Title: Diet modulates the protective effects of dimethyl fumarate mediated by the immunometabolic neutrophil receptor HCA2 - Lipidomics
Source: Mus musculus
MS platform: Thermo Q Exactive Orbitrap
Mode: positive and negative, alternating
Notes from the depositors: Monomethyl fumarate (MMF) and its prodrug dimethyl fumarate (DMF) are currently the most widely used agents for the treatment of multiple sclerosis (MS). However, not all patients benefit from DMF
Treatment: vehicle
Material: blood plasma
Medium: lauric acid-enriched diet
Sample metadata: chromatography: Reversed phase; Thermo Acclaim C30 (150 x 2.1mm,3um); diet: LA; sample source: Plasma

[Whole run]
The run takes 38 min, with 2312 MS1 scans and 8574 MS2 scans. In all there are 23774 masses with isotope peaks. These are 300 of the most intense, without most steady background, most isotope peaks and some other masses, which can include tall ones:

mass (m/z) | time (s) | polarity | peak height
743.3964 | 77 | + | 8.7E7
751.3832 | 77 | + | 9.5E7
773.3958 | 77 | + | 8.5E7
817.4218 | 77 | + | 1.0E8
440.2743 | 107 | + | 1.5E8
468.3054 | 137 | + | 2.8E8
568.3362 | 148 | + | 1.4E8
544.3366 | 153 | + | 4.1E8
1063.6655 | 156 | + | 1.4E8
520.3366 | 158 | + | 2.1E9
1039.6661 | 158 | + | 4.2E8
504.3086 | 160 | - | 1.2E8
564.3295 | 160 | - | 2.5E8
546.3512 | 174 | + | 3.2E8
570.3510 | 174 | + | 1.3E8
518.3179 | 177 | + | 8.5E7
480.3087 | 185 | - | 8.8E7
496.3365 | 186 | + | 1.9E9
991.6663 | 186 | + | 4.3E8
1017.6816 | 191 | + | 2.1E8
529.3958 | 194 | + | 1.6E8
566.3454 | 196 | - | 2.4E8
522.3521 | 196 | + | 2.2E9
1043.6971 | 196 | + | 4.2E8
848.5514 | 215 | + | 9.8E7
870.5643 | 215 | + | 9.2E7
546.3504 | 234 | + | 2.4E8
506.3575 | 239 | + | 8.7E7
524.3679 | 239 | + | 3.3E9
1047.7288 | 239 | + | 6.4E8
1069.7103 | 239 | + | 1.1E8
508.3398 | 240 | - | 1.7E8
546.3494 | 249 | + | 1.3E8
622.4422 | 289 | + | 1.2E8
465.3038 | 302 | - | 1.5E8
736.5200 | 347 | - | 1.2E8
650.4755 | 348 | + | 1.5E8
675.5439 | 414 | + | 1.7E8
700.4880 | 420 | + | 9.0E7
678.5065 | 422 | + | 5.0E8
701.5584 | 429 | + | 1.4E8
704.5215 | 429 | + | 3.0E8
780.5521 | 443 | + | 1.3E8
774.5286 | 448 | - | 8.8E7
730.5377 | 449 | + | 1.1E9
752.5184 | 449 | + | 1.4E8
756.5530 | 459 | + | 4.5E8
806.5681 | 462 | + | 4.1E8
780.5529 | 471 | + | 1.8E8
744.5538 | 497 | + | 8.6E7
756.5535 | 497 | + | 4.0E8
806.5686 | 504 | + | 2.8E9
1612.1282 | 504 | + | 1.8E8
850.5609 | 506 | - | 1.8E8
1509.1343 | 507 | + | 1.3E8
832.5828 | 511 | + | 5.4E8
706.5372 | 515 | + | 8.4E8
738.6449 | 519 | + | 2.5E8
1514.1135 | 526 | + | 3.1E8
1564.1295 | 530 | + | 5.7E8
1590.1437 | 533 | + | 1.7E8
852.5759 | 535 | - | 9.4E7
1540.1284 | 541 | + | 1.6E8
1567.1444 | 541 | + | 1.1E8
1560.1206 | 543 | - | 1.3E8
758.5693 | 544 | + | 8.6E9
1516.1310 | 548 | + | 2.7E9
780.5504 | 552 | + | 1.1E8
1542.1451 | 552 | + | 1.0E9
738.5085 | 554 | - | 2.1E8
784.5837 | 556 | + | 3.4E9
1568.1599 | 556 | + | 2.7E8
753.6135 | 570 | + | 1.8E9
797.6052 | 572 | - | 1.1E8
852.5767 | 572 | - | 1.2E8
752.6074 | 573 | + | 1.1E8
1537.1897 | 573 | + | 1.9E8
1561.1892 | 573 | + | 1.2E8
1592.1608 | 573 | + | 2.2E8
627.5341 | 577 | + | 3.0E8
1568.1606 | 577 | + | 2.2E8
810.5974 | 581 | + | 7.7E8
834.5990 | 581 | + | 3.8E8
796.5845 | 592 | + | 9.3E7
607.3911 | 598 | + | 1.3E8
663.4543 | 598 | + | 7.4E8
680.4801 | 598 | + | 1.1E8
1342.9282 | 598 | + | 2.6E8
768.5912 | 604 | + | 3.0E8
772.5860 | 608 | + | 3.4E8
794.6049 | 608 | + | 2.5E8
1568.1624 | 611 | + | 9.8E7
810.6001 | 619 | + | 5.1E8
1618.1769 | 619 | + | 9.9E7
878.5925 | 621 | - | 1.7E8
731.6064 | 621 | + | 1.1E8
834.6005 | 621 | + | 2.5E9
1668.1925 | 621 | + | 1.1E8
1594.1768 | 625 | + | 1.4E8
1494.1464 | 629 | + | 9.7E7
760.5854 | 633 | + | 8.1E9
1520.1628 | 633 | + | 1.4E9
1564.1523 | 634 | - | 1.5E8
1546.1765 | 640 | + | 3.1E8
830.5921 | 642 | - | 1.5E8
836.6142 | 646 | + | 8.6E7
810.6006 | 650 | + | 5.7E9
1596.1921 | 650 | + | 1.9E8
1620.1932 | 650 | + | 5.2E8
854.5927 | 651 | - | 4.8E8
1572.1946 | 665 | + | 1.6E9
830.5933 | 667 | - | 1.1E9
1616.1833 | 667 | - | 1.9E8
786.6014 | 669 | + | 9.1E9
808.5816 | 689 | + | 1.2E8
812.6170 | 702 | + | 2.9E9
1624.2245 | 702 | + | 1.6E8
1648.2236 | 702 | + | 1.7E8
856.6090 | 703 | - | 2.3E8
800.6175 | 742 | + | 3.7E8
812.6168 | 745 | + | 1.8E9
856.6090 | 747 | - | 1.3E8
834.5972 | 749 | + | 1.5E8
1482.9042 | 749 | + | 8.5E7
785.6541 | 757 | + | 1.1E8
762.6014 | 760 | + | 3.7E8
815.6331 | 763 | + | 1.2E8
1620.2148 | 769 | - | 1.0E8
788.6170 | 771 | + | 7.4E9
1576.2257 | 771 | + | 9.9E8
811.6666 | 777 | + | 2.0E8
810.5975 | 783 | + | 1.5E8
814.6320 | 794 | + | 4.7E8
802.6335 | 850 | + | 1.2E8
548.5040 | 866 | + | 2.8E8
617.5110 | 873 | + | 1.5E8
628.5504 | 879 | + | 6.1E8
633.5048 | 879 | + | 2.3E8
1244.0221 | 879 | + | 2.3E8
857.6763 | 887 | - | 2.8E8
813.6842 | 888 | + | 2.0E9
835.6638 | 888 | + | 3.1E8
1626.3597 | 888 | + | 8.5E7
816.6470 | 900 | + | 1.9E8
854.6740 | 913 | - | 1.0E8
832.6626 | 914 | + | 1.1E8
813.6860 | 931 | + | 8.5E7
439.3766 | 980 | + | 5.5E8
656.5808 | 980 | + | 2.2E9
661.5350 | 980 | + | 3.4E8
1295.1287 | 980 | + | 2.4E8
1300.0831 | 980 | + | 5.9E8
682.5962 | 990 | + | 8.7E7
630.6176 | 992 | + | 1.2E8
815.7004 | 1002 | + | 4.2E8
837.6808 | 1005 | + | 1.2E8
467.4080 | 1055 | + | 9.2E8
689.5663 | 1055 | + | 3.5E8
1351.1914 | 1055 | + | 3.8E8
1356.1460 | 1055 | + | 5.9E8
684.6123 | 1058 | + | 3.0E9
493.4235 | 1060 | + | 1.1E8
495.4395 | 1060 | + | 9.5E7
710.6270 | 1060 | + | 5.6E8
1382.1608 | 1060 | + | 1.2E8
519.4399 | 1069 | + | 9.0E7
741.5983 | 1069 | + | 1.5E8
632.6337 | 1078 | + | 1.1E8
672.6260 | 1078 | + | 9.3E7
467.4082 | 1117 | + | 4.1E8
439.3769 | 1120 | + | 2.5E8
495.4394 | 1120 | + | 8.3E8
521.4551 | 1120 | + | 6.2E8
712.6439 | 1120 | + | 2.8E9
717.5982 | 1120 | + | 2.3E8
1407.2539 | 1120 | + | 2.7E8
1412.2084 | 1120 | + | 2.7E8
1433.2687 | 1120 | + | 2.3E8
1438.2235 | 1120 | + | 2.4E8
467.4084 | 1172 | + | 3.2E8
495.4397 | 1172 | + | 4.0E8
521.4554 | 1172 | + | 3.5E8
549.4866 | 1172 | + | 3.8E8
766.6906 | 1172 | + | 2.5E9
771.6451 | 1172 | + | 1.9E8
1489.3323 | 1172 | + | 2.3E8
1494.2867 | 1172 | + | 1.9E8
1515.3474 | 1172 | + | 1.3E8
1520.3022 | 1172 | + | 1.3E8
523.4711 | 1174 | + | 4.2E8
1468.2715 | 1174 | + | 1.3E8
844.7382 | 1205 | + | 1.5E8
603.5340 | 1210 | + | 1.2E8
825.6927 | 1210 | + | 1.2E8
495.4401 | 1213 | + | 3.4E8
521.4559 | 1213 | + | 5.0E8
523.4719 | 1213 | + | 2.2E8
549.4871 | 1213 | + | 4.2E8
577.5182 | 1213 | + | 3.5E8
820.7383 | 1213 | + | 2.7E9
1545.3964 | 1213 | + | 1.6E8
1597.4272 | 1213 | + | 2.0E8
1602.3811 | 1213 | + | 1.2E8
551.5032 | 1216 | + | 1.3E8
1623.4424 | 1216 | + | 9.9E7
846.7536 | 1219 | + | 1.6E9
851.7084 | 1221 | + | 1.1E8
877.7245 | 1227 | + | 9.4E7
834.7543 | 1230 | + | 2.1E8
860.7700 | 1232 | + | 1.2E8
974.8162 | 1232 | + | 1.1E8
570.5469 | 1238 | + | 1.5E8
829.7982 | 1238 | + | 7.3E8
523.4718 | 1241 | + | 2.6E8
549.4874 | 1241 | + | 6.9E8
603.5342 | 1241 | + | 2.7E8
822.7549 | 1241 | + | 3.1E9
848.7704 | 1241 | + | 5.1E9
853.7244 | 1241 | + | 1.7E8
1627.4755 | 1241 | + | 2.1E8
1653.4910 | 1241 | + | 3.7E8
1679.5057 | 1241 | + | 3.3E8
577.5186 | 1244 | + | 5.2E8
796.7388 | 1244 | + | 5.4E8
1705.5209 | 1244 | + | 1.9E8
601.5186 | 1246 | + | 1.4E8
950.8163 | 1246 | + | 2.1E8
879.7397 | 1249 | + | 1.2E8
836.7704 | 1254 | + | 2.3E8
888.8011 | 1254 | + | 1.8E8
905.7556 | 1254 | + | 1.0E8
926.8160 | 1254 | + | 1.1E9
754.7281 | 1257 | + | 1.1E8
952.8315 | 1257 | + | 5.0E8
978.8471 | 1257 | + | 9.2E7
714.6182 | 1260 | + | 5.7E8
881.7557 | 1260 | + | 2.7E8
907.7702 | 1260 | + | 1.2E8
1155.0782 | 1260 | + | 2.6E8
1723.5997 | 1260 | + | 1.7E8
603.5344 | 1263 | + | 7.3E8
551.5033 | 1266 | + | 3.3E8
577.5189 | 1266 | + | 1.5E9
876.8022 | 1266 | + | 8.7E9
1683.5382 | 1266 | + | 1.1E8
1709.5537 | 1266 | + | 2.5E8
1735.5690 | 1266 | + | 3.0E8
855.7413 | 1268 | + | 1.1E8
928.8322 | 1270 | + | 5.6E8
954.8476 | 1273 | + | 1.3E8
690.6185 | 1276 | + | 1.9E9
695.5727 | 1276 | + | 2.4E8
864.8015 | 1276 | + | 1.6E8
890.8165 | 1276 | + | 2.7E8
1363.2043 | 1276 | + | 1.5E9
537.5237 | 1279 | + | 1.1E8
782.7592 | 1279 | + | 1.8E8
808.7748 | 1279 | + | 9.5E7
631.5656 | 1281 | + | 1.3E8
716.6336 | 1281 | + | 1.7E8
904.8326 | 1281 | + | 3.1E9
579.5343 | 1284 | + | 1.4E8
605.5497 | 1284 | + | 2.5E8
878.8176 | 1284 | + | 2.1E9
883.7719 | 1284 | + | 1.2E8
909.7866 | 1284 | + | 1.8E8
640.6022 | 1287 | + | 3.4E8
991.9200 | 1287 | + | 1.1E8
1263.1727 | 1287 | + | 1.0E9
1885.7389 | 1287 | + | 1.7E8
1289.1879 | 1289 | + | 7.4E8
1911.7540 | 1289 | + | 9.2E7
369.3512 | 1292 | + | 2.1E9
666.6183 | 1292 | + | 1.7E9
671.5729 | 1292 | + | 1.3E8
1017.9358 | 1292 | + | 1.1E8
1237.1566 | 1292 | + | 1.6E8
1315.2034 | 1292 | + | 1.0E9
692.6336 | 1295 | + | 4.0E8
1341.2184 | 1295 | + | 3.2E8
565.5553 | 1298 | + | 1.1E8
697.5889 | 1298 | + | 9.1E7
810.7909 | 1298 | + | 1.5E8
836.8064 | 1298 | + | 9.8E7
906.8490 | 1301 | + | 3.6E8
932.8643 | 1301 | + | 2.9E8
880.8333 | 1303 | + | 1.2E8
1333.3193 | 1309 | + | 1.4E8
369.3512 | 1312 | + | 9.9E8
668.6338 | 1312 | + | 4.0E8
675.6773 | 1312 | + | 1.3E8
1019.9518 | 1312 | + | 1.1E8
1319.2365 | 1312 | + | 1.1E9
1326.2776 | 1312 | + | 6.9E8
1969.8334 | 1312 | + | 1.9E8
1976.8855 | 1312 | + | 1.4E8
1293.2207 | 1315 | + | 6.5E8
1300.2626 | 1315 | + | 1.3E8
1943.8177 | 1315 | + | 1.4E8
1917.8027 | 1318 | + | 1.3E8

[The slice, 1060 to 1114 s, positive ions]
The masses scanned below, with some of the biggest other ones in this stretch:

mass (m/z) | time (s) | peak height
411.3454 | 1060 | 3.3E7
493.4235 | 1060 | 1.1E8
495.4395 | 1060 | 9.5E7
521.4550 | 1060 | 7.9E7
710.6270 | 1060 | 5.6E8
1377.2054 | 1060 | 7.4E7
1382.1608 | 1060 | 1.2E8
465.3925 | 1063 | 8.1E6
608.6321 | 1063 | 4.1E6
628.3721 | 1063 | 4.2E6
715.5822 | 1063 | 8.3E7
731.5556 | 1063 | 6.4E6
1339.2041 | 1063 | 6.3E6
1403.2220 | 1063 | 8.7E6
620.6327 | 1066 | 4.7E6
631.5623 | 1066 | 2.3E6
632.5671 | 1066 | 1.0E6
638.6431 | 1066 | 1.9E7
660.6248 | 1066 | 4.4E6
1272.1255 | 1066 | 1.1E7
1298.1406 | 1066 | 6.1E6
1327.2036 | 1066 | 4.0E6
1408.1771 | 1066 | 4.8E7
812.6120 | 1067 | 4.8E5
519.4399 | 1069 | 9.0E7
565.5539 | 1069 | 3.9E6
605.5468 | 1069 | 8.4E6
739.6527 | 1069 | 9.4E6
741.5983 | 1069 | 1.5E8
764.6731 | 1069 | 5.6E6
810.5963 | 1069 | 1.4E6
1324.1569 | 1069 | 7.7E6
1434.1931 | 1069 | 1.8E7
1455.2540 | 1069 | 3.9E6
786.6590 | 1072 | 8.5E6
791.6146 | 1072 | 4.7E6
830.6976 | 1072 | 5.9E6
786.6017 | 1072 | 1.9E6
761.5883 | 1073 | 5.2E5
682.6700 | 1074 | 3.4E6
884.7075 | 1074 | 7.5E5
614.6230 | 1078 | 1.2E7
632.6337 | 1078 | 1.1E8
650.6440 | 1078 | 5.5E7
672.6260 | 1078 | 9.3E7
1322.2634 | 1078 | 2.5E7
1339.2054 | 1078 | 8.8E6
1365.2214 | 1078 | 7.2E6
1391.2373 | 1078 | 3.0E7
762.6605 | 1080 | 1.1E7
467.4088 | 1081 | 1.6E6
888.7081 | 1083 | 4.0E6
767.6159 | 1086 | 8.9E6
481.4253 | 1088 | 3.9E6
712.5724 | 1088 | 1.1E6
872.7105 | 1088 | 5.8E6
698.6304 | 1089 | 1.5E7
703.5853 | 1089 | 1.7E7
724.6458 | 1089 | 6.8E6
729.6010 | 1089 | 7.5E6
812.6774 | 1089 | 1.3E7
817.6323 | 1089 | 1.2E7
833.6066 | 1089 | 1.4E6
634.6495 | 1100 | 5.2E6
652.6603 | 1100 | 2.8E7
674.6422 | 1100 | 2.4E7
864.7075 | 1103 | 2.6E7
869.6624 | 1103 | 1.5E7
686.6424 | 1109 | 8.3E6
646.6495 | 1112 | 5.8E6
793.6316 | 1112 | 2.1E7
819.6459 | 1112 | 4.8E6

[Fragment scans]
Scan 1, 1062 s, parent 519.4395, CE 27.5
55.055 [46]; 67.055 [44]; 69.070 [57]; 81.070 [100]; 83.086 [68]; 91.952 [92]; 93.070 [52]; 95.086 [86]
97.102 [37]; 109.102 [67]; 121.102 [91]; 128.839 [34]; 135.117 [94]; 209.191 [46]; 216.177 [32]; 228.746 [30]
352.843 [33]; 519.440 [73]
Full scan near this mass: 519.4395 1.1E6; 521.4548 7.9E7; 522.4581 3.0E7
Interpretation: Best ion formula, uncertain: C33H59O4+.
Peak assignments: m/z 55.055 C4H7+; m/z 67.055 C5H7+; m/z 69.070 C5H9+; m/z 81.070 C6H9+; m/z 83.086 C6H11+; m/z 93.070 C7H9+; m/z 95.086 C7H11+; m/z 97.102 C7H13+; m/z 109.102 C8H13+; m/z 121.102 C9H13+; m/z 135.117 C10H15+; m/z 209.191 C14H25O+; m/z 519.440 precursor

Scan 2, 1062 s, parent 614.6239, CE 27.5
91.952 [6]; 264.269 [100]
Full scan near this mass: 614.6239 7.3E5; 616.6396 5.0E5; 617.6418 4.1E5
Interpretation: A weak lead: Cer 42:1;O2, C42H83NO3, [M+H-2H2O]+. Another ion of the same compound would help confirm this. Confidence 0.56.
Peak assignments: m/z 264.269 C18H34N+

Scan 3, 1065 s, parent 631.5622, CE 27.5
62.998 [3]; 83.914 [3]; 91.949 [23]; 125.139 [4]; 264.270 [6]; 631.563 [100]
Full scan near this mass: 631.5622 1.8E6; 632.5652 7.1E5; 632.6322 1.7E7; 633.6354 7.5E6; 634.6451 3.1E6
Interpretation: Best ion formula, uncertain: C39H76NaO4+. Another ion of the same compound would help confirm this.

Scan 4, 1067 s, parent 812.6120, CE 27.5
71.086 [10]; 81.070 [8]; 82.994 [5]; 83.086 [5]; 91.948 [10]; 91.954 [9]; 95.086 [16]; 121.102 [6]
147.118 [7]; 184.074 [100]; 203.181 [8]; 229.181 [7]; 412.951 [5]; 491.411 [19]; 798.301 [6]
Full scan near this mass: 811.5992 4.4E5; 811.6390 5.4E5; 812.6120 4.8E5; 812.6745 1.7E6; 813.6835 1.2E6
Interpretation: Probably PC 38:3, C46H86NO8P, as [M+H]+. Confidence 0.71. The spectrum may be mixed.
Peak assignments: m/z 71.086 C5H11+; m/z 81.070 C6H9+; m/z 83.086 C6H11+; m/z 95.086 C7H11+; m/z 121.102 C9H13+; m/z 147.118 C11H15+; m/z 184.074 C5H15NO4P+; m/z 203.181 C15H23+; m/z 229.181 C13H25O3+; m/z 491.411 C31H55O4+

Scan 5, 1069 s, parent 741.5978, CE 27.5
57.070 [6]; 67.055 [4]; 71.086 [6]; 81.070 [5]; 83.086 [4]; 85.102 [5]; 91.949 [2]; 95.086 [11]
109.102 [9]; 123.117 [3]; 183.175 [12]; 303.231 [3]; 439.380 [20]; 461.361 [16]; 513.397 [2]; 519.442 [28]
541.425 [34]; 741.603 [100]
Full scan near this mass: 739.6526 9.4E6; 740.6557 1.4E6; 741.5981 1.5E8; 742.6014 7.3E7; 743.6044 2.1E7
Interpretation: Best ion formula, uncertain: C45H82NaO6+.
Peak assignments: m/z 57.070 C4H9+; m/z 67.055 C5H7+; m/z 71.086 C5H11+; m/z 81.070 C6H9+; m/z 83.086 C6H11+; m/z 85.102 C6H13+; m/z 95.086 C7H11+; m/z 109.102 C8H13+; m/z 123.117 C9H15+; m/z 183.175 C12H23O+; m/z 513.397 C31H54NaO4+; m/z 541.425 C33H58NaO4+; m/z 741.603 precursor

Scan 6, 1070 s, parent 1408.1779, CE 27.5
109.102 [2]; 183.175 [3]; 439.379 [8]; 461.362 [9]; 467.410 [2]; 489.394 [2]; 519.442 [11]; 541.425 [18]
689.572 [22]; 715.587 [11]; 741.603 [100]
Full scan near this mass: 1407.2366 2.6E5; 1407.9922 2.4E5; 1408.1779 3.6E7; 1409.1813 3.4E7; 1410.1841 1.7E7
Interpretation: Ion formula C86H160NaO12+; adduct and structure open. Another ion of the same compound would help confirm this. Much of the strong signal is not assigned to this ion.

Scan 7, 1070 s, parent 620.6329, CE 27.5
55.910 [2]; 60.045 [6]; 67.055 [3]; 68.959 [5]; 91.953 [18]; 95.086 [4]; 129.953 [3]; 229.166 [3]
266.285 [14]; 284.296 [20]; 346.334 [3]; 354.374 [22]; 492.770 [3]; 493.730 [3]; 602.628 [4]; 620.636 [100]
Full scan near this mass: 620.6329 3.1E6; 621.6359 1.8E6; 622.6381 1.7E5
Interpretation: Probably Cer 41:0;O2, C41H83NO3, as [M+H-H2O]+. Confidence 0.79.
Peak assignments: m/z 60.045 C2H6NO+; m/z 67.055 C5H7+; m/z 95.086 C7H11+; m/z 266.285 C18H36N+; m/z 284.296 C18H38NO+; m/z 354.374 C23H48NO+; m/z 602.628 C41H80NO+ loss of H2O; m/z 620.636 precursor

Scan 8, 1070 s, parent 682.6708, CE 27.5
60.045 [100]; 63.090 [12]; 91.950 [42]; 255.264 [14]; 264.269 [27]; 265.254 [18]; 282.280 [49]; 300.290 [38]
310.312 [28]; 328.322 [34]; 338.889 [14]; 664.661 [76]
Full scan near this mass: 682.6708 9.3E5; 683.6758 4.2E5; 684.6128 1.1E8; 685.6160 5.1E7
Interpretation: A weak lead: Cer 43:0;O3, C43H87NO4, [M+H]+. Confidence 0.66.
Peak assignments: m/z 60.045 C2H6NO+; m/z 264.269 C18H34N+; m/z 265.254 C18H33O+; m/z 282.280 C18H36NO+; m/z 300.290 C18H38NO2+; m/z 310.312 C20H40NO+; m/z 328.322 C20H42NO2+; m/z 664.661 C43H86NO3+ loss of H2O

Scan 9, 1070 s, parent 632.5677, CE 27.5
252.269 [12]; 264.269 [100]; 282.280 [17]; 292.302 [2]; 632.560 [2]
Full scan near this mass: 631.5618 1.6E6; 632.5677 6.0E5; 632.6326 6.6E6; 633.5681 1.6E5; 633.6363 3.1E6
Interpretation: Unassigned. The spectrum may be mixed.

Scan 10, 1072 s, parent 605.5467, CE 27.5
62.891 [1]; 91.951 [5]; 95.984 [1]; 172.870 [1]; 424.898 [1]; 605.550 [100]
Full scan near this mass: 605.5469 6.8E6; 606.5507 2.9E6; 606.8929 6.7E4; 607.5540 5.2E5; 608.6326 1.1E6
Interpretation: Reads as inorganic or metal-containing ion. Confidence 0.65.

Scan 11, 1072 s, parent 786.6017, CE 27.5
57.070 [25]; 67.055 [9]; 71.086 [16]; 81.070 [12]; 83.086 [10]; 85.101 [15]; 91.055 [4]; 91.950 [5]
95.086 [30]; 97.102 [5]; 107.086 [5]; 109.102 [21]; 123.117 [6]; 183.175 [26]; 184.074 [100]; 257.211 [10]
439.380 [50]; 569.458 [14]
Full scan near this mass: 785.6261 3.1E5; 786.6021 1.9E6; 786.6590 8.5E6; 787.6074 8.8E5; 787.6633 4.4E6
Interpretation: A weak lead: PS O-38:1, C44H86NO9P, [M+H-H2O]+. Confidence 0.58. The spectrum may be mixed.
Peak assignments: m/z 57.070 C4H9+; m/z 67.055 C5H7+; m/z 71.086 C5H11+; m/z 81.070 C6H9+; m/z 83.086 C6H11+; m/z 85.101 C6H13+; m/z 91.055 C7H7+; m/z 95.086 C7H11+; m/z 97.102 C7H13+; m/z 107.086 C8H11+; m/z 109.102 C8H13+; m/z 123.117 C9H15+; m/z 183.175 C12H23O+; m/z 184.074 C5H15NO4P+; m/z 257.211 C15H29O3+; m/z 439.380 C27H51O4+; m/z 569.458 C30H66O7P+

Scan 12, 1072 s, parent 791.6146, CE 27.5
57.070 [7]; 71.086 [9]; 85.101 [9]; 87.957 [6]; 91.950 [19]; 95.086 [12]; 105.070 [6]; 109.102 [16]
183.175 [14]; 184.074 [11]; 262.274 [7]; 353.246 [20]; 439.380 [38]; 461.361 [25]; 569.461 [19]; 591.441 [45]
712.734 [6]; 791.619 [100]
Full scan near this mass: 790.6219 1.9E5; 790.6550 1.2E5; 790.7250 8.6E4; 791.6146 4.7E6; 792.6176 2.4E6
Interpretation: Best ion formula, uncertain: C49H84NaO6+.
Peak assignments: m/z 57.070 C4H9+; m/z 71.086 C5H11+; m/z 85.101 C6H13+; m/z 95.086 C7H11+; m/z 105.070 C8H9+; m/z 109.102 C8H13+; m/z 183.175 C12H23O+; m/z 591.441 C37H60NaO4+; m/z 791.619 precursor

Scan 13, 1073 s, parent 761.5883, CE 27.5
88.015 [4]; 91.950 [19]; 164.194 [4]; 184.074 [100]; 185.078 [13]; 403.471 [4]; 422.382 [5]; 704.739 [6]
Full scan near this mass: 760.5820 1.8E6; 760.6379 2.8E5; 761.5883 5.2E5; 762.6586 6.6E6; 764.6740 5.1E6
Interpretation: [M+H]+ of PC 34:1, C42H82NO8P. The selected precursor is its M+1 isotope peak. Confidence 0.93.

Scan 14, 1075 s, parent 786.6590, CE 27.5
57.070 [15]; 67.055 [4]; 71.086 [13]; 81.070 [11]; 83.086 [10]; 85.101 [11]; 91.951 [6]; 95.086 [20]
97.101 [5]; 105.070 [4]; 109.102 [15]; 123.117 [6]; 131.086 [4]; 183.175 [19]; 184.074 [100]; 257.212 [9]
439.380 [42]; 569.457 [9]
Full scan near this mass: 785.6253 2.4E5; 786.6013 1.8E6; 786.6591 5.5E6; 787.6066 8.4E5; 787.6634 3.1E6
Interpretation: Level 3: TG 46:5 | C49H84O6 | [M+NH4]+.
Peak assignments: m/z 57.070 C4H9+; m/z 67.055 C5H7+; m/z 71.086 C5H11+; m/z 81.070 C6H9+; m/z 83.086 C6H11+; m/z 85.101 C6H13+; m/z 95.086 C7H11+; m/z 97.101 C7H13+; m/z 109.102 C8H13+; m/z 123.117 C9H15+; m/z 183.175 C12H23O+; m/z 257.212 C15H29O3+; m/z 439.380 C27H51O4+; m/z 569.457 C37H61O4+

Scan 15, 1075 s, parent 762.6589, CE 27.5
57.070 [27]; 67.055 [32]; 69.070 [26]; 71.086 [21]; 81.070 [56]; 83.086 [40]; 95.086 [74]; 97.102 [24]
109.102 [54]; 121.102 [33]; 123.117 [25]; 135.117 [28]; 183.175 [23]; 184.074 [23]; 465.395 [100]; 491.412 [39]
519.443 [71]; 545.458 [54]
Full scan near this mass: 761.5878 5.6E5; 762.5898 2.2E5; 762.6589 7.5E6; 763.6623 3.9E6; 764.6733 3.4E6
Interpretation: Level 3: TG 44:3 | C47H84O6 | [M+NH4]+. Sum composition; the individual chains are not resolved.
Peak assignments: m/z 57.070 C4H9+; m/z 67.055 C5H7+; m/z 69.070 C5H9+; m/z 71.086 C5H11+; m/z 81.070 C6H9+; m/z 83.086 C6H11+; m/z 95.086 C7H11+; m/z 97.102 C7H13+; m/z 109.102 C8H13+; m/z 121.102 C9H13+; m/z 123.117 C9H15+; m/z 135.117 C10H15+; m/z 183.175 C12H23O+; m/z 465.395 C29H53O4+; m/z 491.412 C31H55O4+; m/z 519.443 C33H59O4+; m/z 545.458 C35H61O4+

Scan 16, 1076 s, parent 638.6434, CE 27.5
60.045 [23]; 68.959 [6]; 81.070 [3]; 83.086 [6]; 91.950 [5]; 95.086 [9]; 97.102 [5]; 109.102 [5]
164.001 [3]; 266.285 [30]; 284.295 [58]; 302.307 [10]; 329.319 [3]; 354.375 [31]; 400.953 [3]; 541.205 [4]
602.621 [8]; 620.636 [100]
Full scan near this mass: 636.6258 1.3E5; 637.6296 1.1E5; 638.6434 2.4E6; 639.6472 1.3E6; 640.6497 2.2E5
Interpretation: Comes out with scan 7, and the two masses fit one molecule, C41H83NO3, as [M+H-H2O]+ there and [M+H]+ here. Probably Cer 41:0;O2, C41H83NO3, as [M+H]+. Confidence 0.80.
Peak assignments: m/z 60.045 C2H6NO+; m/z 83.086 C6H11+; m/z 95.086 C7H11+; m/z 97.102 C7H13+; m/z 109.102 C8H13+; m/z 266.285 C18H36N+; m/z 284.295 C18H38NO+; m/z 302.307 C18H40NO2+; m/z 354.375 C23H48NO+; m/z 602.621 C41H80NO+ loss of 2 H2O; m/z 620.636 C41H82NO2+ loss of H2O

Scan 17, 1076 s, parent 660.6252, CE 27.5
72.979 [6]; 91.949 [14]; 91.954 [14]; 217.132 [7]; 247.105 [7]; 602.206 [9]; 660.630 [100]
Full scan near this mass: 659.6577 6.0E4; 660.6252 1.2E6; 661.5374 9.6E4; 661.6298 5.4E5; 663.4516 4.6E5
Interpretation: Ion formula C41H83NNaO3+; adduct and structure open. Another ion of the same compound would help confirm this.

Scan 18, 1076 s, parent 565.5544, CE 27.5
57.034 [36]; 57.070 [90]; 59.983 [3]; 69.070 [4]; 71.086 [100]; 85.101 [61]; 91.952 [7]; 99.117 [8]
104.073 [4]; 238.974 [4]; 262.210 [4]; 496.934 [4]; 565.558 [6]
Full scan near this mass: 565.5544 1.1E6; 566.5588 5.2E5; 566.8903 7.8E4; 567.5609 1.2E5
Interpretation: Tentative formulas, best first: C37H73O3+ 0.84. Top candidate: [M+H]+ of C37H72O3. If C37H73O3+: assigned ions: 99.117 C7H15+, 85.101 C6H13+, 71.086 C5H11+, 69.070 C5H9+, 57.070 C4H9+, 57.034 C3H5O+.

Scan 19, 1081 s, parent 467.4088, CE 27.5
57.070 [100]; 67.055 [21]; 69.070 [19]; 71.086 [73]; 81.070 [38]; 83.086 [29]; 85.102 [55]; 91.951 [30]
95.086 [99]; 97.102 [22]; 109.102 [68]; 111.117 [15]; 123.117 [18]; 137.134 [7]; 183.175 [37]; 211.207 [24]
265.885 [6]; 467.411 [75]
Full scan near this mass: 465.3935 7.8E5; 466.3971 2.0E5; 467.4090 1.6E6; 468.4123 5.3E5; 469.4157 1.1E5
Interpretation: Best ion formula, uncertain: C29H55O4+.
Peak assignments: m/z 57.070 C4H9+; m/z 67.055 C5H7+; m/z 69.070 C5H9+; m/z 71.086 C5H11+; m/z 81.070 C6H9+; m/z 83.086 C6H11+; m/z 85.102 C6H13+; m/z 95.086 C7H11+; m/z 97.102 C7H13+; m/z 109.102 C8H13+; m/z 111.117 C8H15+; m/z 123.117 C9H15+; m/z 137.134 C10H17+; m/z 183.175 C12H23O+; m/z 211.207 C14H27O+; m/z 467.411 precursor

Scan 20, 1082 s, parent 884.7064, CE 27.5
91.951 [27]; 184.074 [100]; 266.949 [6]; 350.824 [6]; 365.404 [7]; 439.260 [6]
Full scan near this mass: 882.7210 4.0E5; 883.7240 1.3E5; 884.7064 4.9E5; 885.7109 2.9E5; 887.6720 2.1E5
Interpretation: Best ion formula, uncertain: C51H99NO8P+. Confidence 0.51.
Peak assignments: m/z 184.074 C5H15NO4P+; m/z 439.260 C24H40O5P+

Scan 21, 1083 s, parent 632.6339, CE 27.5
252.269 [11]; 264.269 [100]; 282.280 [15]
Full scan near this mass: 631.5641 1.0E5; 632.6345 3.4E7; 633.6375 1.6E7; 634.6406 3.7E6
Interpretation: Fragments are those of a ceramide. Mass fits Cer 18:1;O2/24:0, C42H83NO3, as [M+H-H2O]+.
Peak assignments: m/z 252.269 C17H34N+; m/z 264.269 C18H34N+; m/z 282.280 C18H36NO+

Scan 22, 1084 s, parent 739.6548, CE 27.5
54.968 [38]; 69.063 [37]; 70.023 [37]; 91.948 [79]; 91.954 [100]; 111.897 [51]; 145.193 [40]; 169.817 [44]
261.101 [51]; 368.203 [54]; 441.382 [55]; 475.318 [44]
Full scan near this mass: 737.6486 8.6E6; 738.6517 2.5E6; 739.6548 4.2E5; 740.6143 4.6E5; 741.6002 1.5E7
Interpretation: Best ion formula, uncertain: C44H87N2O6+. Another ion of the same compound would help confirm this. Much of the strong signal is not assigned to this ion.

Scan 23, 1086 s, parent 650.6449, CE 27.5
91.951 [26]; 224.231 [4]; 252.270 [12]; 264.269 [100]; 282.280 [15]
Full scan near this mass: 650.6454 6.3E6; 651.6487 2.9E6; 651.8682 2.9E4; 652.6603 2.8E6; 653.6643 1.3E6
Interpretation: ceramide; Cer 18:1;O2/24:0; C42H83NO3; [M+H]+.
Peak assignments: m/z 252.270 C17H34N+; m/z 264.269 C18H34N+; m/z 282.280 C18H36NO+

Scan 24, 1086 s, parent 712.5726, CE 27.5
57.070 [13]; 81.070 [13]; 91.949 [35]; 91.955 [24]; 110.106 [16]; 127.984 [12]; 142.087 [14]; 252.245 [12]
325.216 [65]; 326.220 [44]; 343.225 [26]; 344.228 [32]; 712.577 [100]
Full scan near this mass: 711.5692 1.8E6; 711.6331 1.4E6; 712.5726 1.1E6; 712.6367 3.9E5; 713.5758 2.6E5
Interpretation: By mass alone: 81.070 C6H9+, 57.070 C4H9+.

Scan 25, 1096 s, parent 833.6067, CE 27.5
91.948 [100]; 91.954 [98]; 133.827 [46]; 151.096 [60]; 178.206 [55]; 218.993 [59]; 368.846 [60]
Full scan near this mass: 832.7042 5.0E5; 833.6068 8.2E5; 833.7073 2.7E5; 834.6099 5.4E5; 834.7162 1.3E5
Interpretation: Best ion formula, uncertain: C51H86KO6+. Another ion of the same compound would help confirm this. Much of the strong signal is not assigned to this ion.

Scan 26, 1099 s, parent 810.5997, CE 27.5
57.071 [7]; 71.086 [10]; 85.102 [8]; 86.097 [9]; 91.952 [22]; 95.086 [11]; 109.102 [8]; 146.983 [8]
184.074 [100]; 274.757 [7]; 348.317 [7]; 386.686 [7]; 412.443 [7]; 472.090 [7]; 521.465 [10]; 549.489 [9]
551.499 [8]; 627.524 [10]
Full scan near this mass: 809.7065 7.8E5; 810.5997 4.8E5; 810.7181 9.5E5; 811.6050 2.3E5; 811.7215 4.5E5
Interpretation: Probably PC 38:4, C46H84NO8P, as [M+H]+. A better scan would help confirm this. Confidence 0.79. The spectrum may be mixed.
Peak assignments: m/z 57.071 C4H9+; m/z 71.086 C5H11+; m/z 85.102 C6H13+; m/z 86.097 C5H12N+; m/z 95.086 C7H11+; m/z 109.102 C8H13+; m/z 184.074 C5H15NO4P+; m/z 549.489 C35H65O4+

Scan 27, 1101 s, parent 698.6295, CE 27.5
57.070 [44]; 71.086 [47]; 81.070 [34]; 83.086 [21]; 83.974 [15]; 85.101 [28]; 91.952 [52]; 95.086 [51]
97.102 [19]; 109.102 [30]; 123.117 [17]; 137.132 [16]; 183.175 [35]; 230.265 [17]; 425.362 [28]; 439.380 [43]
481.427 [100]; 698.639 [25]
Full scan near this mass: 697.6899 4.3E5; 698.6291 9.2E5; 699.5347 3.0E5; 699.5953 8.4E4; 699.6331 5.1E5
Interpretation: Best ion formula, uncertain: C42H84NO6+.
Peak assignments: m/z 57.070 C4H9+; m/z 71.086 C5H11+; m/z 81.070 C6H9+; m/z 83.086 C6H11+; m/z 85.101 C6H13+; m/z 95.086 C7H11+; m/z 97.102 C7H13+; m/z 109.102 C8H13+; m/z 123.117 C9H15+; m/z 137.132 C10H17+; m/z 183.175 C12H23O+; m/z 425.362 C26H49O4+; m/z 439.380 C27H51O4+; m/z 481.427 C30H57O4+; m/z 698.639 precursor

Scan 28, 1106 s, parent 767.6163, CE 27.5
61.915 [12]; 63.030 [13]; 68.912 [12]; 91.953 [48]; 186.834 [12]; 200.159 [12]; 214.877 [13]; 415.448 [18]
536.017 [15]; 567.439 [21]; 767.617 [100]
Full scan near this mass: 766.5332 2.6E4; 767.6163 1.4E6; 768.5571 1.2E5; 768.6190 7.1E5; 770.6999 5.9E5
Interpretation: This mass peaks at the same time as that of scan 15, and together they fit one molecule, C47H84O6, as [M+NH4]+ there and [M+Na]+ here. That would make the ion C47H84NaO6+.

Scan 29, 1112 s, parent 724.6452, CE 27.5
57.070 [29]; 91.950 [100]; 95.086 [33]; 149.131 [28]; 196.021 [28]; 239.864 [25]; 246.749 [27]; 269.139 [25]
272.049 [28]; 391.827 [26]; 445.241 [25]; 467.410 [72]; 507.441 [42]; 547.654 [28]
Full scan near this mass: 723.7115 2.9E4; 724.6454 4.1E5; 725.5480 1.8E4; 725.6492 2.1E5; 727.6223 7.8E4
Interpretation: Best ion formula, uncertain: C44H86NO6+. Much of the strong signal is not assigned to this ion.

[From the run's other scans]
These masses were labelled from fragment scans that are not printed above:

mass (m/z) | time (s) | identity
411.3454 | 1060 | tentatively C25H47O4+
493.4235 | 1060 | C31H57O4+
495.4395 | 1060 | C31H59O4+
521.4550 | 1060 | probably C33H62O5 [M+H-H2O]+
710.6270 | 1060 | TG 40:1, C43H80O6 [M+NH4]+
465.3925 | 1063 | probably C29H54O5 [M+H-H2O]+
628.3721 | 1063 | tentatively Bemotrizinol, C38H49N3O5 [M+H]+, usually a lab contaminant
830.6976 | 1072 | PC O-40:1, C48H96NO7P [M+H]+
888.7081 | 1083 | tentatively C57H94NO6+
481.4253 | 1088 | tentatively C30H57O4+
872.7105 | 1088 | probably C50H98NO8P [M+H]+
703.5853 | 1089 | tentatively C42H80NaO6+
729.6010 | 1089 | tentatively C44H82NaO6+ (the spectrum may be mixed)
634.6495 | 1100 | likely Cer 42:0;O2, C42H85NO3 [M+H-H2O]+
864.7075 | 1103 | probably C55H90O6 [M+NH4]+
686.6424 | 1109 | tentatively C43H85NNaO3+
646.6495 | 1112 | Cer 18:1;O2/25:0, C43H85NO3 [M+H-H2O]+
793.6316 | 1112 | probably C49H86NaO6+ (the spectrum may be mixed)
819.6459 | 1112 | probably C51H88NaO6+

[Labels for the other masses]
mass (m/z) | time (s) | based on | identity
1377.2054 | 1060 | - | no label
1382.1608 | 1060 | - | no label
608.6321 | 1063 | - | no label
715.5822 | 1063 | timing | probably [M+Na]+ of the molecule that gives 710.6270 (TG 40:1)
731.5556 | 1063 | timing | probably [M+K]+ of the molecule that gives 710.6270 (TG 40:1)
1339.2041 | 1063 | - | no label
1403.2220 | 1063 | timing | probably [2M+NH4]+ of the molecule that gives 710.6270 (TG 40:1)
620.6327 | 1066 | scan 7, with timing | probably [M+H-H2O]+ of the molecule that gives 638.6431 (likely Cer 41:0;O2)
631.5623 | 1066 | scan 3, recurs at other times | tentatively C39H76NaO4+ (perhaps background, or a peak's tail)
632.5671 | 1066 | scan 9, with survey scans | probably an isotope peak of 631.5623
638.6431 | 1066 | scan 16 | likely Cer 41:0;O2, C41H83NO3 [M+H]+
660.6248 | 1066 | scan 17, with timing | probably [M+Na]+ of the molecule that gives 638.6431 (likely Cer 41:0;O2)
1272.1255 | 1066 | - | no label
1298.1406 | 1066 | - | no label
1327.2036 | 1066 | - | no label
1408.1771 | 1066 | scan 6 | probably C86H160NaO12+ (the spectrum may be mixed)
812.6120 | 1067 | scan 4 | likely PC 38:3, C46H86NO8P [M+H]+ (the spectrum may be mixed)
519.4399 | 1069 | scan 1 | tentatively C33H59O4+
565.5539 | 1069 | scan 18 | no label
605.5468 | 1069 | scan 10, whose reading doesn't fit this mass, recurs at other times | no label (perhaps background, or a peak's tail)
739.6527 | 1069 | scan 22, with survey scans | probably an isotope peak of 736.6440, and not the ion that its scan alone suggests
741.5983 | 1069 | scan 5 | tentatively C45H82NaO6+
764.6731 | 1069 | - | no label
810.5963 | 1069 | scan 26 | likely PC 38:4, C46H84NO8P [M+H]+ (the spectrum may be mixed)
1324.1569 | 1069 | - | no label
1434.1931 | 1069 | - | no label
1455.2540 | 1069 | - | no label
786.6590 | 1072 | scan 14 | TG 46:5, C49H84O6 [M+NH4]+
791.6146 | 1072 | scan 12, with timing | probably [M+Na]+ of the molecule that gives 786.6590 (TG 46:5)
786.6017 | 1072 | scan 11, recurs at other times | tentatively PS O-38:1, C44H86NO9P [M+H-H2O]+ (the spectrum may be mixed) (perhaps background, or a peak's tail)
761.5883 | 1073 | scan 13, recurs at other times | perhaps an isotope peak of C42H83NO8P+ (perhaps background, or a peak's tail)
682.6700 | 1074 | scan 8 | tentatively Cer 43:0;O3, C43H87NO4 [M+H]+
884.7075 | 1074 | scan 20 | tentatively C51H99NO8P+
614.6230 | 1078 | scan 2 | tentatively Cer 42:1;O2, C42H83NO3 [M+H-2H2O]+
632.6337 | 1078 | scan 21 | Cer 18:1;O2/24:0, C42H83NO3 [M+H-H2O]+
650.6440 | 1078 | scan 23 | Cer 18:1;O2/24:0, C42H83NO3 [M+H]+
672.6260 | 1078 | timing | probably [M+Na]+ of the molecule that gives 650.6440 (Cer 18:1;O2/24:0)
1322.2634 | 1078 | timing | probably [2M+Na]+ of the molecule that gives 650.6440 (Cer 18:1;O2/24:0)
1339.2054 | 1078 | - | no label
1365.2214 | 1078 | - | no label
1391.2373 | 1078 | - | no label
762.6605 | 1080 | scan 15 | TG 44:3, C47H84O6 [M+NH4]+
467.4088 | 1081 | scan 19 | tentatively C29H55O4+
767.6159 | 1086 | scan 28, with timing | probably [M+Na]+ of the molecule that gives 762.6605 (TG 44:3)
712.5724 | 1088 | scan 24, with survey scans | probably an isotope peak of 711.5690
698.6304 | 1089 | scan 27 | tentatively C42H84NO6+
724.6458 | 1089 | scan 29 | tentatively C44H86NO6+ (the spectrum may be mixed)
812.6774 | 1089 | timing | probably [M+NH4]+ of the molecule that gives 833.6066 (tentatively C51H86O6)
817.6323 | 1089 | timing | probably [M+Na]+ of the molecule that gives 833.6066 (tentatively C51H86O6)
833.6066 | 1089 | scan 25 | tentatively C51H86KO6+ (the spectrum may be mixed), which with 817.6323 and 812.6774 fits [M+K]+ of C51H86O6
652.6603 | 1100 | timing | probably [M+H]+ of the molecule that gives 634.6495 (likely Cer 42:0;O2)
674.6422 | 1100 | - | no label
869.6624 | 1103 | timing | probably [M+Na]+ of the molecule that gives 864.7075 (C55H90O6)

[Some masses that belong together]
- At 1060 s, 4 masses probably come from one molecule, TG 40:1 (C43H80O6): 710.6270 [M+NH4]+, 715.5822 [M+Na]+, 731.5556 [M+K]+ and 1403.2220 [2M+NH4]+.
- At 1066 s, 3 masses probably come from one molecule, likely Cer 41:0;O2 (C41H83NO3): 638.6431 [M+H]+, 660.6248 [M+Na]+ and 620.6327 [M+H-H2O]+.
- At 1072 s, 2 masses probably come from one molecule, TG 46:5 (C49H84O6): 786.6590 [M+NH4]+ and 791.6146 [M+Na]+.
- At 1078 s, 3 masses probably come from one molecule, Cer 18:1;O2/24:0 (C42H83NO3): 650.6440 [M+H]+, 672.6260 [M+Na]+ and 1322.2634 [2M+Na]+.
- At 1080 s, 2 masses probably come from one molecule, TG 44:3 (C47H84O6): 762.6605 [M+NH4]+ and 767.6159 [M+Na]+.
- At 1089 s, 3 masses probably come from one molecule, C51H86O6: 833.6066 [M+K]+, 817.6323 [M+Na]+ and 812.6774 [M+NH4]+.
- At 1100 s, 2 masses probably come from one molecule, likely Cer 42:0;O2 (C42H85NO3): 634.6495 [M+H-H2O]+ and 652.6603 [M+H]+.
- At 1103 s, 2 masses probably come from one molecule, C55H90O6: 864.7075 [M+NH4]+ and 869.6624 [M+Na]+.